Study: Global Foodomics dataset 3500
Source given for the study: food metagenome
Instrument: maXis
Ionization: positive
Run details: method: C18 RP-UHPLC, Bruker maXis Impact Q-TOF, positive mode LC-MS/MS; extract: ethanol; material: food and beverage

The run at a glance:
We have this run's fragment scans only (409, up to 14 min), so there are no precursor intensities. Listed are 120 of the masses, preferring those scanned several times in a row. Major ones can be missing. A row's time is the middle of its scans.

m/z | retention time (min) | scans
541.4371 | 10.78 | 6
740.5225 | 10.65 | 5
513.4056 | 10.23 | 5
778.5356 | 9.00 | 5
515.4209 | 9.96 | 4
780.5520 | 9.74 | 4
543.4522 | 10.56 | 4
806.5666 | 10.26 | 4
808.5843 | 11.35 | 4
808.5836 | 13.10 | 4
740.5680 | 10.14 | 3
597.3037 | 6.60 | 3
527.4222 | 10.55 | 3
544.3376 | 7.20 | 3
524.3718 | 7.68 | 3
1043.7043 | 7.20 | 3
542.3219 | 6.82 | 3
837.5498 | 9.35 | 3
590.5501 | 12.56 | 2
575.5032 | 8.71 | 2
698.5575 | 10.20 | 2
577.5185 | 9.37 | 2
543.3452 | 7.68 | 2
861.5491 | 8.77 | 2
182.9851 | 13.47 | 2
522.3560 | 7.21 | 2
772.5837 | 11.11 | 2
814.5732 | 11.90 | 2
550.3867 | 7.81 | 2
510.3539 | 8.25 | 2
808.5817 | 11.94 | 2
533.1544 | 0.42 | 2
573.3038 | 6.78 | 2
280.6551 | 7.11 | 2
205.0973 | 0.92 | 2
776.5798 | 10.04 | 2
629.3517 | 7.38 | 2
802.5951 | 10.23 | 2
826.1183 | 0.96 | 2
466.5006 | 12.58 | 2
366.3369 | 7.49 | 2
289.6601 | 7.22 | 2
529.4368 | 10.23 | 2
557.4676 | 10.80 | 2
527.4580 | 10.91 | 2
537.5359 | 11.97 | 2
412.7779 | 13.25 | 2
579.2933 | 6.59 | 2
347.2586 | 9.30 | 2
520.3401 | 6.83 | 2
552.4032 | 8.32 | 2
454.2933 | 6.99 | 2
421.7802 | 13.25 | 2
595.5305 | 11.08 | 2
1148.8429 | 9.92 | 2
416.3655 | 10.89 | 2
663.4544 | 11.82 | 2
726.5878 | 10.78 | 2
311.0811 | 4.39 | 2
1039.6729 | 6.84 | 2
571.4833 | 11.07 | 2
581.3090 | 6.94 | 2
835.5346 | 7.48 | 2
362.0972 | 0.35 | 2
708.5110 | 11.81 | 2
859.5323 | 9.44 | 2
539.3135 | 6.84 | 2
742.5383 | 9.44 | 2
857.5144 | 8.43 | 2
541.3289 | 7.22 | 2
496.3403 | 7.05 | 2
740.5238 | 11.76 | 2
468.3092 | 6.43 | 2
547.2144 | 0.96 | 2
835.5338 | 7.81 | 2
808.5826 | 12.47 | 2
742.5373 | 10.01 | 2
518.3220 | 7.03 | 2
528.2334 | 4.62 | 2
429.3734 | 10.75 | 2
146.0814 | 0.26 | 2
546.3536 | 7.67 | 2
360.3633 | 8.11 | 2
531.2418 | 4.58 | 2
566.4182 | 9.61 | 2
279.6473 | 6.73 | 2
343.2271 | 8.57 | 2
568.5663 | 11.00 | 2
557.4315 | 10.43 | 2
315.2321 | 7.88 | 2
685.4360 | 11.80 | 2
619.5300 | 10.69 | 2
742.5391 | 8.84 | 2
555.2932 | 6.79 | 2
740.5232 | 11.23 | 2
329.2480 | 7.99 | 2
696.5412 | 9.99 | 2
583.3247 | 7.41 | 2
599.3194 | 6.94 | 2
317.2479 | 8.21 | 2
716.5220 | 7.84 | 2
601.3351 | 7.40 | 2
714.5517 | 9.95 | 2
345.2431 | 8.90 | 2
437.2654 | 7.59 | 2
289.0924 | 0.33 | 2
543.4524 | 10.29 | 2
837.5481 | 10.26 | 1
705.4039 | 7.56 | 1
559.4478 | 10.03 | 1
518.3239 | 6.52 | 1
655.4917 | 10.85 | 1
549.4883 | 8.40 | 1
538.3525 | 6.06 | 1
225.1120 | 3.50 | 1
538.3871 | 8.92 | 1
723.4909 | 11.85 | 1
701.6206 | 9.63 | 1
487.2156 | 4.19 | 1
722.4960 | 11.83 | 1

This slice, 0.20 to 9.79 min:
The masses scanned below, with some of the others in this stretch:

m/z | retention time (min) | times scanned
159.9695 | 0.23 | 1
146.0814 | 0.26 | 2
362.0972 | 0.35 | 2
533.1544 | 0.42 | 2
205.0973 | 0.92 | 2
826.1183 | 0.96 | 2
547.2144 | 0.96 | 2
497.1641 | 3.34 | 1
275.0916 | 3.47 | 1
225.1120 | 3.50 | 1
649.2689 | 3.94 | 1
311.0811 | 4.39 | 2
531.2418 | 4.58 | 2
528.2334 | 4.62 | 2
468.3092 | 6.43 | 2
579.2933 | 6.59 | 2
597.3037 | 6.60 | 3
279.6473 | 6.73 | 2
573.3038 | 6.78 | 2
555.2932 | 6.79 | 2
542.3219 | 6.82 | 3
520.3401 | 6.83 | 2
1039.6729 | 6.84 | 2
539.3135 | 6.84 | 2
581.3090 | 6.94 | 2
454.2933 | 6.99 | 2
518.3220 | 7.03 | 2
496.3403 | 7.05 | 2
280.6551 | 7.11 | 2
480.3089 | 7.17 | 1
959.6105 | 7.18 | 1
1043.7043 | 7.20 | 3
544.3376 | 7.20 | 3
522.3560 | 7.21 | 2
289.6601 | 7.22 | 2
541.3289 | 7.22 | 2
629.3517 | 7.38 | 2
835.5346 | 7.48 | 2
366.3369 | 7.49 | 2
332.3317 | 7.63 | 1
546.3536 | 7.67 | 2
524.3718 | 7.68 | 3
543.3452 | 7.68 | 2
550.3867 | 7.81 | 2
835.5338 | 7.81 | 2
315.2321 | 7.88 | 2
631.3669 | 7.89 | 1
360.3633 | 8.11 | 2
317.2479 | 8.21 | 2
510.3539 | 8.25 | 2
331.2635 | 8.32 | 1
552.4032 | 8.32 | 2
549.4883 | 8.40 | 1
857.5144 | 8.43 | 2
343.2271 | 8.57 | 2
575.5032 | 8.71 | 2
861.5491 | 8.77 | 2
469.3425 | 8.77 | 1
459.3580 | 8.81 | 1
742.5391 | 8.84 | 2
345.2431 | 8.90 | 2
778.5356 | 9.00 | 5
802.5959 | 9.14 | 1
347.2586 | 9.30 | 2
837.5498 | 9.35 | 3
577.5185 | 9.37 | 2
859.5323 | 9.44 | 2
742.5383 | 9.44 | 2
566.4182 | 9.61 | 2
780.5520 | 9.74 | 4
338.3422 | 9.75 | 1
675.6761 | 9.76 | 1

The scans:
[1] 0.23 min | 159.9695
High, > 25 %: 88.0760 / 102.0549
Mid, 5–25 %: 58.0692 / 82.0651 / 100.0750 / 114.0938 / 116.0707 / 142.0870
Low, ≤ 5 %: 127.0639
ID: Unassigned.

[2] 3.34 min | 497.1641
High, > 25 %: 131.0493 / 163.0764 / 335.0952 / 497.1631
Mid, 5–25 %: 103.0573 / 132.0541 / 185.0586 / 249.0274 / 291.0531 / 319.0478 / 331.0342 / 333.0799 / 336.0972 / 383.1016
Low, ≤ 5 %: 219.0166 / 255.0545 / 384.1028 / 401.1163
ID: Ion C21H30NaO12+, likely [M+Na]+ of C21H30O12; structure open.
Peaks: 131.0493 C9H7O+; 163.0764 C10H11O2+; 185.0586 C10H10NaO2+; 333.0799 C11H18NaO10+; 335.0952 C11H20NaO10+; 497.1631 C21H30NaO12+ (precursor)
Chance of each structure for C21H30O12 [M+Na]+: 0.14 COc1cc(C=CCOC2OC(COC3OCC(O)(CO)C3O)C(O)C(O)C2O)ccc1O; 0.86 other

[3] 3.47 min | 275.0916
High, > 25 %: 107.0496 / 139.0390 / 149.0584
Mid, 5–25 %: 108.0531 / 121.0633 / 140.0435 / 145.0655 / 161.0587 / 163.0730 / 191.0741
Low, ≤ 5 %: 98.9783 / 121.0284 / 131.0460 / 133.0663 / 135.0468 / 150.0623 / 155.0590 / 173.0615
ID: Ion C15H15O5+, likely [M+H]+ of C15H14O5; structure open. This scan alone may not settle the call.
Peaks: 107.0496 C7H7O+; 121.0284 C7H5O2+; 139.0390 C7H7O3+; 145.0655 C10H9O+
Chance of each structure for C15H14O5 [M+H]+: 0.07 2,5-dihydroxy-4-[1-(4-hydroxyphenyl)ethyl]benzoic acid, CC(c1ccc(O)cc1)c1cc(O)c(C(=O)O)cc1O; 0.07 2,4-dihydroxy-6-[2-(4-hydroxyphenyl)ethyl]benzoic acid, O=C(O)c1c(O)cc(O)cc1CCc1ccc(O)cc1 (in silico); 0.86 other

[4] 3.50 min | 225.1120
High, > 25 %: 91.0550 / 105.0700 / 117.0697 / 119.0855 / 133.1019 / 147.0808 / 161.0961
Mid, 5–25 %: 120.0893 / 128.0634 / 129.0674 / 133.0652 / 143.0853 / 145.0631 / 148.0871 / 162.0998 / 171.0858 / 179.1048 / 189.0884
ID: Ion C12H17O4+, likely [M+H]+ of C12H16O4; structure open.
Peaks: 91.0550 C7H7+; 105.0700 C8H9+; 117.0697 C9H9+; 119.0855 C9H11+; 133.0652 C9H9O+ loss of C3H8O3; 133.1019 C10H13+ loss of C2H4O4; 143.0853 C11H11+; 147.0808 C10H11O+ loss of C2H6O3; 161.0961 C11H13O+ loss of CH2O2 + H2O

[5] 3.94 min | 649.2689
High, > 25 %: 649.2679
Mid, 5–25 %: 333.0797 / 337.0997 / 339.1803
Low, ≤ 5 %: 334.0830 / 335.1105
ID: Tentative formulas, best first: C27H46NaO16+ 0.43.

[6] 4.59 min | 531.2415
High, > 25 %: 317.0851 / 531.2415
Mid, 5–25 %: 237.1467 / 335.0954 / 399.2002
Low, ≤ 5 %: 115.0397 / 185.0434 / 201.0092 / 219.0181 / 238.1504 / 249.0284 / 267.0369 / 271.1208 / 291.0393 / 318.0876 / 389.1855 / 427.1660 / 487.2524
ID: Ion C23H40NaO12+, likely [M+Na]+ of C23H40O12; structure open.
Peaks: 115.0397 C5H7O3+; 185.0434 C6H10NaO5+; 237.1467 C12H22NaO3+; 317.0851 C11H18NaO9+; 335.0954 C11H20NaO10+; 399.2002 C18H32NaO8+; 487.2524 C22H40NaO10+ loss of CO2; 531.2415 C23H40NaO12+ (precursor)

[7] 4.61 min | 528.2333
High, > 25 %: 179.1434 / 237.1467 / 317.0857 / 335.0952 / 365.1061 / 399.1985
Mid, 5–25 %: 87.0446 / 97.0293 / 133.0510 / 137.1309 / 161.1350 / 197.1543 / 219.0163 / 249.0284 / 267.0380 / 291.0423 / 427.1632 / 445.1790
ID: Small ions: 133.0510 C6H5N4+, 87.0446 C4H7O2+.

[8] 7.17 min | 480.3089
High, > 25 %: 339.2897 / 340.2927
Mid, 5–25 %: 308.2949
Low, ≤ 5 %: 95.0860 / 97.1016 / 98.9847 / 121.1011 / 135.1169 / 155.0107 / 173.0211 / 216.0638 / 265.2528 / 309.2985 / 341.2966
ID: LPE 18:1, C23H46NO7P, [M+H]+; lysophosphatidylethanolamine by its class-specific fragments. The chain is known only by its carbons and double bonds.
Peaks: 308.2949 C20H38NO+; 339.2897 C21H39O3+

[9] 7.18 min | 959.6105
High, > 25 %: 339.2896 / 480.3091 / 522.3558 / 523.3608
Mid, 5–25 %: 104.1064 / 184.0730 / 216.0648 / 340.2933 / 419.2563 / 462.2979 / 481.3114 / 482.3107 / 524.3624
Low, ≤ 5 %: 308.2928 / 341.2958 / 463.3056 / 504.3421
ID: Elutes with scan 8, and the two masses fit one molecule, C23H46NO7P, as [M+H]+ there and [2M+H]+ here. So this ion is probably C46H93N2O14P2+.
Peaks: 104.1064 C5H14NO+; 184.0730 C5H15NO4P+; 339.2896 C21H39O3+; 462.2979 C23H45NO6P+; 480.3091 C23H47NO7P+

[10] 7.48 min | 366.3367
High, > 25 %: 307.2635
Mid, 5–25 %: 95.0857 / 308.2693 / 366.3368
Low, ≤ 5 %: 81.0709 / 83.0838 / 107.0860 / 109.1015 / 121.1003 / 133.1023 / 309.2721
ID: Ion C23H44NO2+, likely [M]+ of C23H44NO2; structure open.
Peaks: 95.0857 C7H11+; 109.1015 C8H13+; 307.2635 C20H35O2+ loss of C3H9N; 366.3368 C23H44NO2+ (precursor)

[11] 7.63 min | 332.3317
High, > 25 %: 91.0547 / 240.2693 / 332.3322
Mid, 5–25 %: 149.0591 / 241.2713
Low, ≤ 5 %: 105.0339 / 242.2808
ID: Composition C23H42N+; not identified further.
Peaks: 91.0547 C7H7+; 240.2693 C16H34N+ loss of C7H8; 332.3322 C23H42N+ (precursor)

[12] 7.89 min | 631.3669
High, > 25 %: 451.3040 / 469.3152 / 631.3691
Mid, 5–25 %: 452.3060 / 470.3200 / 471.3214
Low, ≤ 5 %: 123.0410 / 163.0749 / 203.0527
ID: Ion C30H56NaO12+, likely [M+Na]+ of C30H56O12; structure open.
Peaks: 123.0410 C5H8NaO2+; 163.0749 C10H11O2+; 203.0527 C6H12NaO6+; 451.3040 C24H44NaO6+; 469.3152 C24H46NaO7+; 631.3691 C30H56NaO12+ (precursor)
Chance of each structure for C30H56O12 [M+Na]+: 0.07 CCCCCCCCCCCCCCCCCC(=O)OCC1(OC2OC(CO)C(O)C(O)C2O)OC(CO)C(O)C1O; 0.05 CCCCCCCCCCCCCCCCCC(=O)OCC1OC(OC2(CO)OC(CO)C(O)C2O)C(O)C(O)C1O; 0.05 CCCCCCCCCCCCCCCCCC(=O)OCC1OC(OC2OC(CO)C(O)C(O)C2O)C(O)C(O)C1O; 0.04 CCCCCCCCCCCCCCCCCC(=O)OC1C(O)C(CO)OC1(CO)OC1OC(CO)C(O)C(O)C1O; 0.79 other

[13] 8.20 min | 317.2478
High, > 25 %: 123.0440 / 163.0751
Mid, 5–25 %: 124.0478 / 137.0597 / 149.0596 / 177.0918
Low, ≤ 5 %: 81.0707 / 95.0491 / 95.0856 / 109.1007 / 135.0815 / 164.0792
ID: Composition C21H33O2+; not identified further.
Peaks: 81.0707 C6H9+; 123.0440 C7H7O2+; 137.0597 C8H9O2+; 149.0596 C9H9O2+; 163.0751 C10H11O2+; 177.0918 C11H13O2+

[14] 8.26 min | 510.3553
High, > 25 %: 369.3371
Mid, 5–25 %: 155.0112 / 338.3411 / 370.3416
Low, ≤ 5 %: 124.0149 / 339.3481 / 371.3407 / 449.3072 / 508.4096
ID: lysophosphatidylethanolamine; LPE 20:0; C25H52NO7P; [M+H]+.
Peaks: 155.0112 C3H8O5P+; 369.3371 C23H45O3+

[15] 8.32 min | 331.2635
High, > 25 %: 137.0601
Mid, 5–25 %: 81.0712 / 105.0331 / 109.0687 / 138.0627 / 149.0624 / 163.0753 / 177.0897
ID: Composition C22H35O2+; not identified further.
Peaks: 105.0331 C7H5O+; 137.0601 C8H9O2+; 163.0753 C10H11O2+

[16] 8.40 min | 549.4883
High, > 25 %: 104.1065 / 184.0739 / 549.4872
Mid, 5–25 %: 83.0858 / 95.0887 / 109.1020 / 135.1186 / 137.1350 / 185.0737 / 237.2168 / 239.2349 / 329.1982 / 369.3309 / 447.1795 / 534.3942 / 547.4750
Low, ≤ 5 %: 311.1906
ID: Small ions: 109.1020 C8H13+, 83.0858 C6H11+.

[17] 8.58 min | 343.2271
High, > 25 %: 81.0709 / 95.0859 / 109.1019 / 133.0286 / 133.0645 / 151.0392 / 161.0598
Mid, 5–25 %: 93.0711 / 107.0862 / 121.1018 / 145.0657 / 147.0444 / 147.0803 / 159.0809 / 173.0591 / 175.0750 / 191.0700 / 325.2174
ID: Neutral formula C22H30O3 ([M+H]+); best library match 2-Hydroxy-6-[(8Z,11Z)-8,11,14-pentadecatrien-1-yl]benzoic acid, SMILES C=CCC=CCC=CCCCCCCCc1cccc(O)c1C(=O)O. Chain isomers are possible.
Peaks: 81.0709 C6H9+; 95.0859 C7H11+; 107.0862 C8H11+; 109.1019 C8H13+; 121.1018 C9H13+; 133.0286 C8H5O2+; 133.0645 C9H9O+; 145.0657 C10H9O+; 147.0444 C9H7O2+; 147.0803 C10H11O+; 151.0392 C8H7O3+; 159.0809 C11H11O+; 161.0598 C10H9O2+; 175.0750 C11H11O2+; 191.0700 C11H11O3+; 325.2174 C22H29O2+ loss of H2O

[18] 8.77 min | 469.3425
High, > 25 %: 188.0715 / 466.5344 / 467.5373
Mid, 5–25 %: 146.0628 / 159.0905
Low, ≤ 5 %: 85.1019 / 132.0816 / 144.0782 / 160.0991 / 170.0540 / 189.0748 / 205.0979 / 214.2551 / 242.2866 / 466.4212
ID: Ion C29H45N2O3+, likely [M+H]+ of C29H44N2O3; structure open. Much of the strong signal is not assigned to this ion.

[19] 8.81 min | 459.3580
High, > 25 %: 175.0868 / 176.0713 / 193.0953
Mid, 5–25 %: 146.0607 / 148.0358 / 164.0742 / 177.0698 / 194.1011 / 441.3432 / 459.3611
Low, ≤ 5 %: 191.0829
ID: Composition C28H47N2O3+; not identified further.
Peaks: 146.0607 C9H8NO+; 175.0868 C10H11N2O+; 176.0713 C10H10NO2+; 177.0698 C14H9+; 191.0829 C10H11N2O2+; 459.3611 C28H47N2O3+ (precursor)
Chance of each structure for C28H46N2O3 [M+H]+: 0.14 CCCCCCCCCCCCCCCCCC(=O)NC(O)Cc1c[nH]c2ccc(O)cc12; 0.86 other

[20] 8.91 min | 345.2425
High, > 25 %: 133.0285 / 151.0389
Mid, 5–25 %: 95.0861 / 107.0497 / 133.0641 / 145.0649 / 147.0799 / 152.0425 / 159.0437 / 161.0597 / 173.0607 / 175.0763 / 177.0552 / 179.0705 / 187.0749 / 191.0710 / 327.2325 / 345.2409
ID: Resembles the [M+H]+ spectrum of 2-Hydroxy-6-[(8Z,11Z)-8,11,14-pentadecatrien-1-yl]benzoic acid (C=CCC=CCC=CCCCCCCCc1cccc(O)c1C(=O)O, m/z 343.2268); the precursor differs by +H2. 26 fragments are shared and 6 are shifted. So [M+H]+ of C22H32O3. The link is tentative.
Peaks: 95.0861 C7H11+; 107.0497 C7H7O+; 133.0285 C8H5O2+; 145.0649 C10H9O+; 147.0799 C10H11O+; 151.0389 C8H7O3+; 159.0437 C10H7O2+; 161.0597 C10H9O2+; 173.0607 C11H9O2+; 175.0763 C11H11O2+; 177.0552 C10H9O3+; 179.0705 C10H11O3+; 187.0749 C12H11O2+; 191.0710 C11H11O3+; 327.2325 C22H31O2+ loss of H2O; 345.2409 C22H33O3+ (precursor)

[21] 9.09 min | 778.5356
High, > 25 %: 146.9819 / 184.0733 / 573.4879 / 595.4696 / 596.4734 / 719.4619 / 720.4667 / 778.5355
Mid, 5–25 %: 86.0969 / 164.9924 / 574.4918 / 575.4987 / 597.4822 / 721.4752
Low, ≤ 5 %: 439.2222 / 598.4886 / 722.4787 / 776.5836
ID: Ion C42H78NNaO8P+, likely [M+Na]+ of C42H78NO8P; structure open. Likely class: Glycerophospholipids.
Peaks: 86.0969 C5H12N+; 146.9819 C2H5NaO4P+; 164.9924 C2H7NaO5P+; 439.2222 C21H37NaO6P+; 719.4619 C39H69NaO8P+ loss of C3H9N; 778.5355 C42H78NNaO8P+ (precursor)

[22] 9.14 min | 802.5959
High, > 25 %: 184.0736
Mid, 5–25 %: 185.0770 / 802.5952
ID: Ion C44H85NO9P+, likely [M+H]+ of C44H84NO9P; structure open.
Peaks: 184.0736 C5H15NO4P+; 802.5952 C44H85NO9P+ (precursor)

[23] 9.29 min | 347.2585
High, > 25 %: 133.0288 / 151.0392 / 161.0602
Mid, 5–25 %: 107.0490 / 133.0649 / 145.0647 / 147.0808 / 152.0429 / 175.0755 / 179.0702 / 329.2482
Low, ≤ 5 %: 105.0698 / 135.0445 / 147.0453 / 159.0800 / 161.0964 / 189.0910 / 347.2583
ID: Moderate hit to Ginkgolic acid, CCCCCCC=CCCCCCCCc1cccc(O)c1C(=O)O; C22H34O3 as [M+H]+. The formula is firmer than the structure. Branching and double-bond position are not determined by this spectrum.
Peaks: 107.0490 C7H7O+; 133.0288 C8H5O2+; 133.0649 C9H9O+; 135.0445 C8H7O2+; 145.0647 C10H9O+; 147.0808 C10H11O+; 151.0392 C8H7O3+; 159.0800 C11H11O+; 161.0602 C10H9O2+; 161.0964 C11H13O+; 175.0755 C11H11O2+; 179.0702 C10H11O3+; 189.0910 C12H13O2+; 329.2482 C22H33O2+ loss of H2O; 347.2583 C22H35O3+ (precursor)

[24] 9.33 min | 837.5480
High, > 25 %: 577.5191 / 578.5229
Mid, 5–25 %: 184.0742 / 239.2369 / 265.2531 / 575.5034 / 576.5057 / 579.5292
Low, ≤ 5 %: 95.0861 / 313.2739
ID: Ion C43H82O13P+, likely [M+H]+ of C43H81O13P; structure open.
Peaks: 239.2369 C16H31O+; 265.2531 C18H33O+; 575.5034 C37H67O4+; 577.5191 C37H69O4+

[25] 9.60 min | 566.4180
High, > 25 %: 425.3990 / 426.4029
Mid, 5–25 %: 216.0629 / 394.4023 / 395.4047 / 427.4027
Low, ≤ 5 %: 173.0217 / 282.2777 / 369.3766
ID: LPE 24:0, C29H60NO7P, [M+H]+; lysophosphatidylethanolamine by its class-specific fragments.
Peaks: 216.0629 C5H15NO6P+; 425.3990 C27H53O3+

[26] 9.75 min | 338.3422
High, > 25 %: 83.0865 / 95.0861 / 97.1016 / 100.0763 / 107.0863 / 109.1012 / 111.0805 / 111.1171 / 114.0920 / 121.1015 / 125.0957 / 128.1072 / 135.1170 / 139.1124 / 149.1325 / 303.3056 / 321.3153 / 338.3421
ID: Composition C22H44NO+; not identified further. Likely class: Fatty Acyls.
Peaks: 83.0865 C6H11+; 95.0861 C7H11+; 97.1016 C7H13+; 100.0763 C5H10NO+; 107.0863 C8H11+; 109.1012 C8H13+; 111.0805 C7H11O+; 111.1171 C8H15+; 114.0920 C6H12NO+; 121.1015 C9H13+; 125.0957 C8H13O+; 128.1072 C7H14NO+; 135.1170 C10H15+; 139.1124 C9H15O+; 149.1325 C11H17+; 303.3056 C22H39+ loss of H2O + NH3; 321.3153 C22H41O+ loss of NH3; 338.3421 C22H44NO+ (precursor)

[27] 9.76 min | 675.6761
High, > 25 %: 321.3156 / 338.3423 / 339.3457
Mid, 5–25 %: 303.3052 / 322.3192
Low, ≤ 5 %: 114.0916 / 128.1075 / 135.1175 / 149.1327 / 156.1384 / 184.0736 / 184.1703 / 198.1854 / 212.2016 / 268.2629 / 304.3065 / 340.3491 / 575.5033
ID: Composition C44H87N2O2+; not identified further. Likely class: Fatty Acyls.
Peaks: 149.1327 C11H17+; 303.3052 C22H39+; 321.3156 C22H41O+; 338.3423 C22H44NO+

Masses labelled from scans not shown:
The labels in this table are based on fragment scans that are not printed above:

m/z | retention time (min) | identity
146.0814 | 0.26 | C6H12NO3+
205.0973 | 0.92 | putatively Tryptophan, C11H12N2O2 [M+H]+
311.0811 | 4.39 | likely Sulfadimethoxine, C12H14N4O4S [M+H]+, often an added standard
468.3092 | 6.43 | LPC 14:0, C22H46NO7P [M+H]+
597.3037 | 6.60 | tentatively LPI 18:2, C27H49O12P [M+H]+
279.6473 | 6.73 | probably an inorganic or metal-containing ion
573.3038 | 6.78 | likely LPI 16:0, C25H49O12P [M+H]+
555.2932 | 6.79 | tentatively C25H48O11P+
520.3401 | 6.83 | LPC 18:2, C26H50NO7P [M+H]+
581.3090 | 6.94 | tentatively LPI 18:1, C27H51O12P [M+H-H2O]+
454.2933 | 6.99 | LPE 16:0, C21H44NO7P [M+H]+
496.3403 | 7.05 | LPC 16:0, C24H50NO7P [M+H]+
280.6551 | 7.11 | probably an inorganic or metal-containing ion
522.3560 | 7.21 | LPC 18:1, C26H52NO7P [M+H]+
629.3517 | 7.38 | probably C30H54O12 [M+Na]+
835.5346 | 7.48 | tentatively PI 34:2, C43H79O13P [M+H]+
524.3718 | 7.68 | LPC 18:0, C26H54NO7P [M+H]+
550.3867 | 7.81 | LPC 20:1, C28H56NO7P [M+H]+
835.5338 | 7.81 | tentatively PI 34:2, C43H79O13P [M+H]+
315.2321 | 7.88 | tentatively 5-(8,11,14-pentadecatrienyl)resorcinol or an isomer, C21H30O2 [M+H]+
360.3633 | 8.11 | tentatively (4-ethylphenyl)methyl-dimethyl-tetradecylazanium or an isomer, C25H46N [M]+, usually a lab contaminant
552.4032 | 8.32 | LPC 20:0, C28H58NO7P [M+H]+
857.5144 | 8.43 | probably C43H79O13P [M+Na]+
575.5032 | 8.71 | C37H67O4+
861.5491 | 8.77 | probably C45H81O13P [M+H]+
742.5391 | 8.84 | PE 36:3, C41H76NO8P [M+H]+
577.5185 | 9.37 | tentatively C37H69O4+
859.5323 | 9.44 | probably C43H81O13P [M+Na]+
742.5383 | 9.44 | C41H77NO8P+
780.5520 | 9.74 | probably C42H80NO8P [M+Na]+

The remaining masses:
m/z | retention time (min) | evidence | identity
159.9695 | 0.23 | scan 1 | no label
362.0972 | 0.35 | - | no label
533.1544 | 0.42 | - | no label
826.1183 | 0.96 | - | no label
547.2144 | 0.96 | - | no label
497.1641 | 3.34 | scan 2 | probably C21H30O12 [M+Na]+
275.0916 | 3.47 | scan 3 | probably C15H14O5 [M+H]+
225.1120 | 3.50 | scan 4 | probably C12H16O4 [M+H]+
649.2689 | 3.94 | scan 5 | no label
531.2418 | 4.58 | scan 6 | probably C23H40O12 [M+Na]+
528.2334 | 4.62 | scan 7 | no label
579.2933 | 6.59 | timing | probably [M+H-H2O]+ of the molecule that gives 597.3037 (tentatively LPI 18:2)
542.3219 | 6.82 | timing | probably [M+Na]+ of the molecule that gives 520.3401 (LPC 18:2)
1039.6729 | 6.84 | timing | probably [2M+H]+ of the molecule that gives 520.3401 (LPC 18:2)
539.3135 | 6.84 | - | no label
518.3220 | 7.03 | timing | probably [M+Na]+ of the molecule that gives 496.3403 (LPC 16:0)
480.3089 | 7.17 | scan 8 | LPE 18:1, C23H46NO7P [M+H]+
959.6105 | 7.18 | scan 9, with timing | probably [2M+H]+ of the molecule that gives 480.3089 (LPE 18:1)
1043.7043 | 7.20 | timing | probably [2M+H]+ of the molecule that gives 522.3560 (LPC 18:1)
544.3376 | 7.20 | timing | probably [M+Na]+ of the molecule that gives 522.3560 (LPC 18:1)
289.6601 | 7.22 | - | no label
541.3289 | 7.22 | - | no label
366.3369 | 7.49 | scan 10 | probably C23H44NO2 [M]+
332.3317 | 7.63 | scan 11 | C23H42N+
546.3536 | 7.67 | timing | probably [M+Na]+ of the molecule that gives 524.3718 (LPC 18:0)
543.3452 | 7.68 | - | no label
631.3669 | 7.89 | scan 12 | probably C30H56O12 [M+Na]+
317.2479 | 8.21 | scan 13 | C21H33O2+
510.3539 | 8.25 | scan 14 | LPE 20:0, C25H52NO7P [M+H]+
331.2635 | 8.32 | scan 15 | C22H35O2+
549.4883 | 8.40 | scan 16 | no label
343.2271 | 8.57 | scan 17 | putatively 2-Hydroxy-6-[(8Z,11Z)-8,11,14-pentadecatrien-1-yl]benzoic acid or an isomer, C22H30O3 [M+H]+
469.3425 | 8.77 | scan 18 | probably C29H44N2O3 [M+H]+ (the spectrum may be mixed)
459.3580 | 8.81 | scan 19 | C28H47N2O3+
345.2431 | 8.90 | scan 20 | probably C22H32O3 [M+H]+
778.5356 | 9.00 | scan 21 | probably C42H78NO8P [M+Na]+
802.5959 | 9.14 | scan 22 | probably C44H84NO9P [M+H]+
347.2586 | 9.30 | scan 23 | tentatively Ginkgolic acid or an isomer, C22H34O3 [M+H]+
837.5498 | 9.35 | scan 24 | probably C43H81O13P [M+H]+
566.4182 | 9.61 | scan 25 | LPE 24:0, C29H60NO7P [M+H]+
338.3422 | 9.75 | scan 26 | C22H44NO+
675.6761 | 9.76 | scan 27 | C44H87N2O2+

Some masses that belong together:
- At 6.60 min, 2 masses probably come from one molecule, tentatively LPI 18:2 (C27H49O12P): 597.3037 [M+H]+ and 579.2933 [M+H-H2O]+.
- At 6.83 min, 3 masses probably come from one molecule, LPC 18:2 (C26H50NO7P): 520.3401 [M+H]+, 542.3219 [M+Na]+ and 1039.6729 [2M+H]+.
- At 7.05 min, 2 masses probably come from one molecule, LPC 16:0 (C24H50NO7P): 496.3403 [M+H]+ and 518.3220 [M+Na]+.
- At 7.17 min, 2 masses probably come from one molecule, LPE 18:1 (C23H46NO7P): 480.3089 [M+H]+ and 959.6105 [2M+H]+.
- At 7.21 min, 3 masses probably come from one molecule, LPC 18:1 (C26H52NO7P): 522.3560 [M+H]+, 544.3376 [M+Na]+ and 1043.7043 [2M+H]+.
- At 7.68 min, 2 masses probably come from one molecule, LPC 18:0 (C26H54NO7P): 524.3718 [M+H]+ and 546.3536 [M+Na]+.